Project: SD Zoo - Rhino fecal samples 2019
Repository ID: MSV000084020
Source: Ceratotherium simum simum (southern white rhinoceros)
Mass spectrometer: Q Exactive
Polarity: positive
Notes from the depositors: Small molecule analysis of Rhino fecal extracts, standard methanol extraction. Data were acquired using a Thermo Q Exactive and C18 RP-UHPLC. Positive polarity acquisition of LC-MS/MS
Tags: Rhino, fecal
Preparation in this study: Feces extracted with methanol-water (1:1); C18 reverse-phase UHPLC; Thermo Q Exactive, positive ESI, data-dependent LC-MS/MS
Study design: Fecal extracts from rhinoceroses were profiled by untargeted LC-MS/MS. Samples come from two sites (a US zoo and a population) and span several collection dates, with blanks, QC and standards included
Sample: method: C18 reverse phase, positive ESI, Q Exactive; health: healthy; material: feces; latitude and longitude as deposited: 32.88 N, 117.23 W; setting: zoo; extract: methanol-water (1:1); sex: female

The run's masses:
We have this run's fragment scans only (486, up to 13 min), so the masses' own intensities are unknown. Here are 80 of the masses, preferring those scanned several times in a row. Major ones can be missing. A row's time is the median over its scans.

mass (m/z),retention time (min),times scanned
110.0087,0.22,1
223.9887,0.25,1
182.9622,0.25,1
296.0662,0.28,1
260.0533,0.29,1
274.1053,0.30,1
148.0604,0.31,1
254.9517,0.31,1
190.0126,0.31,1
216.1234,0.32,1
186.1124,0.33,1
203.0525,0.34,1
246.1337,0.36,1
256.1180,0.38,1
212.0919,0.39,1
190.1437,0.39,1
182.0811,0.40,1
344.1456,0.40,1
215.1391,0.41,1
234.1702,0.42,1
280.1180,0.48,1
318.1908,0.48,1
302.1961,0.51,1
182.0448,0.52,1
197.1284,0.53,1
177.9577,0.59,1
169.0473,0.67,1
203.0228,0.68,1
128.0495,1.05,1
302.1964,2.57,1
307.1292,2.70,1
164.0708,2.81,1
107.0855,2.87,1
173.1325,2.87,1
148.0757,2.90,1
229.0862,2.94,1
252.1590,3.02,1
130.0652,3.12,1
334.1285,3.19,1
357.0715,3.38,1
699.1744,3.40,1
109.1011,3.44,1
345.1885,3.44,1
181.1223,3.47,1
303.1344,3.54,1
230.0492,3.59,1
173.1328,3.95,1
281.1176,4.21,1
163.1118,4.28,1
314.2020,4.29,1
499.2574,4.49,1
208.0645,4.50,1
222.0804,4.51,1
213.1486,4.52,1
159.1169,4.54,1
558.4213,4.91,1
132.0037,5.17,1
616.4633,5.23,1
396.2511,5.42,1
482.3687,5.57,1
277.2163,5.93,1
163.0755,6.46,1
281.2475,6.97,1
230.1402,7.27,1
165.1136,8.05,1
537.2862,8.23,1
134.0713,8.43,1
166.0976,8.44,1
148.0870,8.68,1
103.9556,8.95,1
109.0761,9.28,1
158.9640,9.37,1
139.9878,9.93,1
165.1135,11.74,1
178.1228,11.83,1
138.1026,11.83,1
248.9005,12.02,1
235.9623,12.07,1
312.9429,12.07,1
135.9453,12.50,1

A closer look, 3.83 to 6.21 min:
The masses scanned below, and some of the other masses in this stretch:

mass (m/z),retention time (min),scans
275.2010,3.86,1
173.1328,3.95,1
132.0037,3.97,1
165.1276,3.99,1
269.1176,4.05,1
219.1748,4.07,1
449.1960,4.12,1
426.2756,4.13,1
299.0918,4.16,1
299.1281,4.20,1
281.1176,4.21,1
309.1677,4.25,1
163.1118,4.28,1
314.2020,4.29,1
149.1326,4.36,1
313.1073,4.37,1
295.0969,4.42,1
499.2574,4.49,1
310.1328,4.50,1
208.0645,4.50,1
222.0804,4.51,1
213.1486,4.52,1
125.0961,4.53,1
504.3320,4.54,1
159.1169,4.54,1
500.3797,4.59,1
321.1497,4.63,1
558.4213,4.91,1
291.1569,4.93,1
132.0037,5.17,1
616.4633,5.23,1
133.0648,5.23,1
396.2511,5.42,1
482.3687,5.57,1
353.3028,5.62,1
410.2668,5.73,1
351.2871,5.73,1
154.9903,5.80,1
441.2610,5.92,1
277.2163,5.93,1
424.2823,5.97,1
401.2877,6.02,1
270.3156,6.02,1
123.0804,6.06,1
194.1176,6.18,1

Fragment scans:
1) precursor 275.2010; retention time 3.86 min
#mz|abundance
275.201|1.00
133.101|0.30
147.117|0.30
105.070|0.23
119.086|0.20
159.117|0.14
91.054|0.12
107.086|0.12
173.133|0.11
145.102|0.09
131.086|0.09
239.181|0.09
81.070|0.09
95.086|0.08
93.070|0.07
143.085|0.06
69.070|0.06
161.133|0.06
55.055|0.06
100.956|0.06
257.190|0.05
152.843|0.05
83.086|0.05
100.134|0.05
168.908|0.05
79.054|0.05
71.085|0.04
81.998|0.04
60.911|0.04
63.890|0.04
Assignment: The ion is C18H27O2+. Class: Fatty Acyls.
Peaks: 55.055: C4H7+; 69.070: C5H9+; 71.085: C5H11+; 79.054: C6H7+ (C12H20O2 lost); 81.070: C6H9+ (C12H18O2 lost); 83.086: C6H11+ (C12H16O2 lost); 91.054: C7H7+ (C11H20O2 lost); 93.070: C7H9+ (C11H18O2 lost); 95.086: C7H11+ (C11H16O2 lost); 105.070: C8H9+ (C10H18O2 lost); 107.086: C8H11+ (C10H16O2 lost); 119.086: C9H11+ (C9H16O2 lost); 131.086: C10H11+ (C8H16O2 lost); 133.101: C10H13+ (C8H14O2 lost); 143.085: C11H11+ (C7H16O2 lost); 145.102: C11H13+ (C7H14O2 lost); 147.117: C11H15+ (C7H12O2 lost); 159.117: C12H15+ (C6H12O2 lost); 161.133: C12H17+ (C6H10O2 lost); 173.133: C13H17+ (C5H10O2 lost); 239.181: C18H23+ (2 H2O lost); 257.190: C18H25O+ (H2O lost); 275.201: C18H27O2+ precursor

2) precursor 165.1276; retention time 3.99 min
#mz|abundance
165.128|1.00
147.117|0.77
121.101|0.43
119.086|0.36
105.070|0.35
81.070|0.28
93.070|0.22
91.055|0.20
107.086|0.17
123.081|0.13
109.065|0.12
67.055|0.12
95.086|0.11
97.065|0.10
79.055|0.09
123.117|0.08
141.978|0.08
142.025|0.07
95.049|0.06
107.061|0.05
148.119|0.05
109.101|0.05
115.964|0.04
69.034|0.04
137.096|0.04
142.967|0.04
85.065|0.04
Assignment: The ion is C11H17O+. Class: Organooxygen compounds.
Peaks: 67.055: C5H7+ (C6H10O lost); 69.034: C4H5O+ (C7H12 lost); 79.055: C6H7+ (C5H10O lost); 81.070: C6H9+ (C5H8O lost); 85.065: C5H9O+ (C6H8 lost); 91.055: C7H7+ (C4H10O lost); 93.070: C7H9+ (C4H8O lost); 95.049: C6H7O+ (C5H10 lost); 95.086: C7H11+ (C4H6O lost); 97.065: C6H9O+ (C5H8 lost); 105.070: C8H9+ (C3H8O lost); 107.086: C8H11+ (C3H6O lost); 109.065: C7H9O+ (C4H8 lost); 109.101: C8H13+ (C3H4O lost); 119.086: C9H11+ (C2H6O lost); 121.101: C9H13+ (C2H4O lost); 123.081: C8H11O+ (C3H6 lost); 123.117: C9H15+ (C2H2O lost); 137.096: C9H13O+ (C2H4 lost); 147.117: C11H15+ (H2O lost); 165.128: C11H17O+ precursor

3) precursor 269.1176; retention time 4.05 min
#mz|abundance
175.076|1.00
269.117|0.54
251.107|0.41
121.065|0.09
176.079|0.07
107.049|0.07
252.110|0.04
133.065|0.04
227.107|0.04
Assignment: The ion is C17H17O3+.
Peaks: 107.049: C7H7O+ (C10H10O2 lost); 121.065: C8H9O+ (C9H8O2 lost); 133.065: C9H9O+ (C8H8O2 lost); 175.076: C11H11O2+ (C6H6O lost); 227.107: C15H15O2+ (C2H2O lost); 251.107: C17H15O2+ (H2O lost); 269.117: C17H17O3+ precursor

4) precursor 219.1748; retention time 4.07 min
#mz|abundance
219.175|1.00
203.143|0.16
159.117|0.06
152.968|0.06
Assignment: Ion formula probably C15H23O+.
Peaks: 159.117: C12H15+ (C3H8O lost); 203.143: C14H19O+ (CH4 lost); 219.175: C15H23O+ precursor

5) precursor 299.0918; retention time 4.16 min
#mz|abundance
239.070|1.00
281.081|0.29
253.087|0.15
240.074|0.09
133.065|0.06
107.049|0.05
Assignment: The ion is C17H15O5+.
Peaks: 107.049: C7H7O+ (C10H8O4 lost); 133.065: C9H9O+ (C8H6O4 lost); 239.070: C15H11O3+ (C2H4O2 lost); 253.087: C16H13O3+ (CH2O2 lost); 281.081: C17H13O4+ (H2O lost)

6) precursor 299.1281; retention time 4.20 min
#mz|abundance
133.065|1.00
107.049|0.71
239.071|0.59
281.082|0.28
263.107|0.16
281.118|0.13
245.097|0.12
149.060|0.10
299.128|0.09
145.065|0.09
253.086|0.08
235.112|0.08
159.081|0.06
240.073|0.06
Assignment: C18H18O4, [M+H]+: Enterolactone or an isomer (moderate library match). O=C1OCC(Cc2cccc(O)c2)C1Cc1cccc(O)c1. Class: Lignans, neolignans and related compounds / Furanoid lignans.
Peaks: 107.049: C7H7O+ (C11H12O3 lost); 133.065: C9H9O+ (C9H10O3 lost); 145.065: C10H9O+ (C8H10O3 lost); 149.060: C9H9O2+ (C9H10O2 lost); 159.081: C11H11O+ (C7H8O3 lost); 235.112: C17H15O+ (CH2O2 + H2O lost); 245.097: C18H13O+ (3 H2O lost); 263.107: C18H15O2+ (2 H2O lost); 281.118: C18H17O3+ (H2O lost); 299.128: C18H19O4+ precursor

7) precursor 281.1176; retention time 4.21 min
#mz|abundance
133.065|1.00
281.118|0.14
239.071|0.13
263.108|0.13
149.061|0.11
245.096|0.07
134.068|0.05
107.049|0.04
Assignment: Comes out with scan 6, and together they fit one molecule, C18H18O4, as [M+H]+ there and [M+H-H2O]+ here. So this ion is probably C18H17O3+.
Peaks: 107.049: C7H7O+ (C11H10O2 lost); 133.065: C9H9O+ (C9H8O2 lost); 149.061: C9H9O2+ (C9H8O lost); 239.071: C15H11O3+ (C3H6 lost); 245.096: C18H13O+ (2 H2O lost); 281.118: C18H17O3+ precursor

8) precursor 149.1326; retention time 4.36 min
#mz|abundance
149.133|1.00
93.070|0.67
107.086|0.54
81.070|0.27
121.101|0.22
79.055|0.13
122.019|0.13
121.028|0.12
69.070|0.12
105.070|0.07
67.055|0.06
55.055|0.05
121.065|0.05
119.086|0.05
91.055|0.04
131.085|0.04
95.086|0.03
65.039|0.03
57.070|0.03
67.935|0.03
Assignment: The ion is C11H17+.
Peaks: 55.055: C4H7+ (C7H10 lost); 57.070: C4H9+ (C7H8 lost); 65.039: C5H5+ (C6H12 lost); 67.055: C5H7+ (C6H10 lost); 69.070: C5H9+ (C6H8 lost); 79.055: C6H7+ (C5H10 lost); 81.070: C6H9+ (C5H8 lost); 91.055: C7H7+ (C4H10 lost); 93.070: C7H9+ (C4H8 lost); 95.086: C7H11+ (C4H6 lost); 105.070: C8H9+ (C3H8 lost); 107.086: C8H11+ (C3H6 lost); 119.086: C9H11+ (C2H6 lost); 121.101: C9H13+ (C2H4 lost); 149.133: C11H17+ precursor

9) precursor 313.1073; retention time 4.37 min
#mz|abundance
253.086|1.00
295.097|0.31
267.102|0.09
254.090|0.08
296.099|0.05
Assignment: The ion is C18H17O5+.
Peaks: 253.086: C16H13O3+ (C2H4O2 lost); 267.102: C17H15O3+ (CH2O2 lost); 295.097: C18H15O4+ (H2O lost)

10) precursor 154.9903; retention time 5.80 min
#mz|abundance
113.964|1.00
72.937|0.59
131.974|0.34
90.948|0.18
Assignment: Likely inorganic or metal-containing ion.

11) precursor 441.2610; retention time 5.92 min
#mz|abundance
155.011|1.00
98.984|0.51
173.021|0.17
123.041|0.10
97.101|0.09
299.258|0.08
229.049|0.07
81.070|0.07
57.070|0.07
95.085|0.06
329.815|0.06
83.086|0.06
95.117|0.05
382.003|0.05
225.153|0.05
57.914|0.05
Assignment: Tentatively the lipid LPG O-14:1 (C20H41O8P, [M+H]+).
Peaks: 57.070: C4H9+; 81.070: C6H9+; 83.086: C6H11+; 95.085: C7H11+; 97.101: C7H13+; 98.984: H4O4P+; 155.011: C3H8O5P+; 173.021: C3H10O6P+; 299.258: C18H35O3+ (C2H7O5P lost)

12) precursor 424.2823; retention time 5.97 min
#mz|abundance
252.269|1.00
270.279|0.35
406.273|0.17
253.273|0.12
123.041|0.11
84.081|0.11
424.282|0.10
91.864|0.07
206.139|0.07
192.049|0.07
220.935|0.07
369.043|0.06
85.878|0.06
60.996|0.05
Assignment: Likely formula C20H42NO6P ([M+H]+, ion C20H43NO6P+). Class: Glycerophospholipids.
Peaks: 84.081: C5H10N+; 252.269: C17H34N+ (C3H9O6P lost); 270.279: C17H36NO+ (C3H7O5P lost); 406.273: C20H41NO5P+ (H2O lost); 424.282: C20H43NO6P+ precursor

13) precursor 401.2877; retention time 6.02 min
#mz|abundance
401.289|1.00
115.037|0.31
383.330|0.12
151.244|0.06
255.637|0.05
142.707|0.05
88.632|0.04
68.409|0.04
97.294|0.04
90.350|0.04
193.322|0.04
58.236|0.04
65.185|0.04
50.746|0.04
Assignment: Ion formula probably C20H42NaO6+. A better scan would help confirm this.

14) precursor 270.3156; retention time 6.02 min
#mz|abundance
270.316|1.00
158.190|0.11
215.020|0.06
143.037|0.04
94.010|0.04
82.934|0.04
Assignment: The ion is C18H40N+.

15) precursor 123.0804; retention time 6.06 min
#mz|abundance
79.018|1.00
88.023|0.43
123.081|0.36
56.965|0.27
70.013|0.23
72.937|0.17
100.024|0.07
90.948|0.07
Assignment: Likely formula C8H10O ([M+H]+, ion C8H11O+).

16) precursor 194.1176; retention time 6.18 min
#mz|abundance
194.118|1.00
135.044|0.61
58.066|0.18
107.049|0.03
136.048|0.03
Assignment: [M]+ of C11H16NO2; best candidate, uncertain: (4-carboxyphenyl)methyl-trimethylazanium, C[N+](C)(C)Cc1ccc(C(=O)O)cc1.
Peaks: 58.066: C3H8N+ (C8H8O2 lost); 107.049: C7H7O+ (C4H9NO lost); 135.044: C8H7O2+ (C3H9N lost); 194.118: C11H16NO2+ precursor
Possible structures for C11H16NO2 [M]+ (probability): (4-carboxyphenyl)methyl-trimethylazanium, C[N+](C)(C)Cc1ccc(C(=O)O)cc1 58%; (3-carboxyphenyl)methyl-trimethylazanium, C[N+](C)(C)Cc1cccc(C(=O)O)c1 6%; not listed 36%

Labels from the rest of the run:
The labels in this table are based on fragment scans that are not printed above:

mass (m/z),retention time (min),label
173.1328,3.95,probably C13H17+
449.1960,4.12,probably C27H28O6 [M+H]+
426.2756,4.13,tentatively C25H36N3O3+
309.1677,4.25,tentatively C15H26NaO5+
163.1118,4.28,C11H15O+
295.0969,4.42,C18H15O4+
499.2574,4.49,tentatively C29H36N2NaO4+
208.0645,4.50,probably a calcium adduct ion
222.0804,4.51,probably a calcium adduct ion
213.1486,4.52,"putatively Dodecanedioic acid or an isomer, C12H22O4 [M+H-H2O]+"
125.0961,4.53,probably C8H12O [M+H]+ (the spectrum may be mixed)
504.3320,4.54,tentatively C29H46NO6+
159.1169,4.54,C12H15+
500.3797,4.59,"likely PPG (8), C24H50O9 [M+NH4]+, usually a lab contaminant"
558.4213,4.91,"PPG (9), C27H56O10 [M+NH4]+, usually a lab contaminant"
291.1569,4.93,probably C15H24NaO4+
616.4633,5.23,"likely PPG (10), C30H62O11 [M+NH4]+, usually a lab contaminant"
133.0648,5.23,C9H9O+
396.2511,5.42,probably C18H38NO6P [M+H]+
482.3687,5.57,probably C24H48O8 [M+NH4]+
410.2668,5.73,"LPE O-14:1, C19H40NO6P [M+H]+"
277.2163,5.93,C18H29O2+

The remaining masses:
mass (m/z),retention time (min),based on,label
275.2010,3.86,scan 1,C18H27O2+
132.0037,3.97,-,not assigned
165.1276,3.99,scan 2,C11H17O+
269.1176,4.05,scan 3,C17H17O3+
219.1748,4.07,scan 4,tentatively C15H23O+
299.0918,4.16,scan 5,C17H15O5+
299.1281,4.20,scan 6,"tentatively Enterolactone or an isomer, C18H18O4 [M+H]+"
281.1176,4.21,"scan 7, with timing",probably [M+H-H2O]+ of the molecule that gives 299.1281 (tentatively Enterolactone or an isomer)
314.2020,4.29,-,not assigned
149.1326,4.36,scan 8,C11H17+
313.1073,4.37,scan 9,C18H17O5+
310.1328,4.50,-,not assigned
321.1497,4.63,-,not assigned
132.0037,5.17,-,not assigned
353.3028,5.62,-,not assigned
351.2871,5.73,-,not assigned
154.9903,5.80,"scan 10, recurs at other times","probably an inorganic or metal-containing ion (perhaps background, or a peak's tail)"
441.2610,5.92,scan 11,"tentatively LPG O-14:1, C20H41O8P [M+H]+"
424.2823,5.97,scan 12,probably C20H42NO6P [M+H]+
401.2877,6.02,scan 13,tentatively C20H42NaO6+
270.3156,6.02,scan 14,probably C18H40N+
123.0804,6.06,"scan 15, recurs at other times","probably C8H10O [M+H]+ (perhaps background, or a peak's tail)"
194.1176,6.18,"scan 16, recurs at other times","tentatively (4-carboxyphenyl)methyl-trimethylazanium, C11H16NO2 [M]+, usually a lab contaminant (perhaps background, or a peak's tail)"

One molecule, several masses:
- At 4.20 min, 2 masses probably come from one molecule, tentatively Enterolactone or an isomer (C18H18O4): 299.1281 [M+H]+ and 281.1176 [M+H-H2O]+.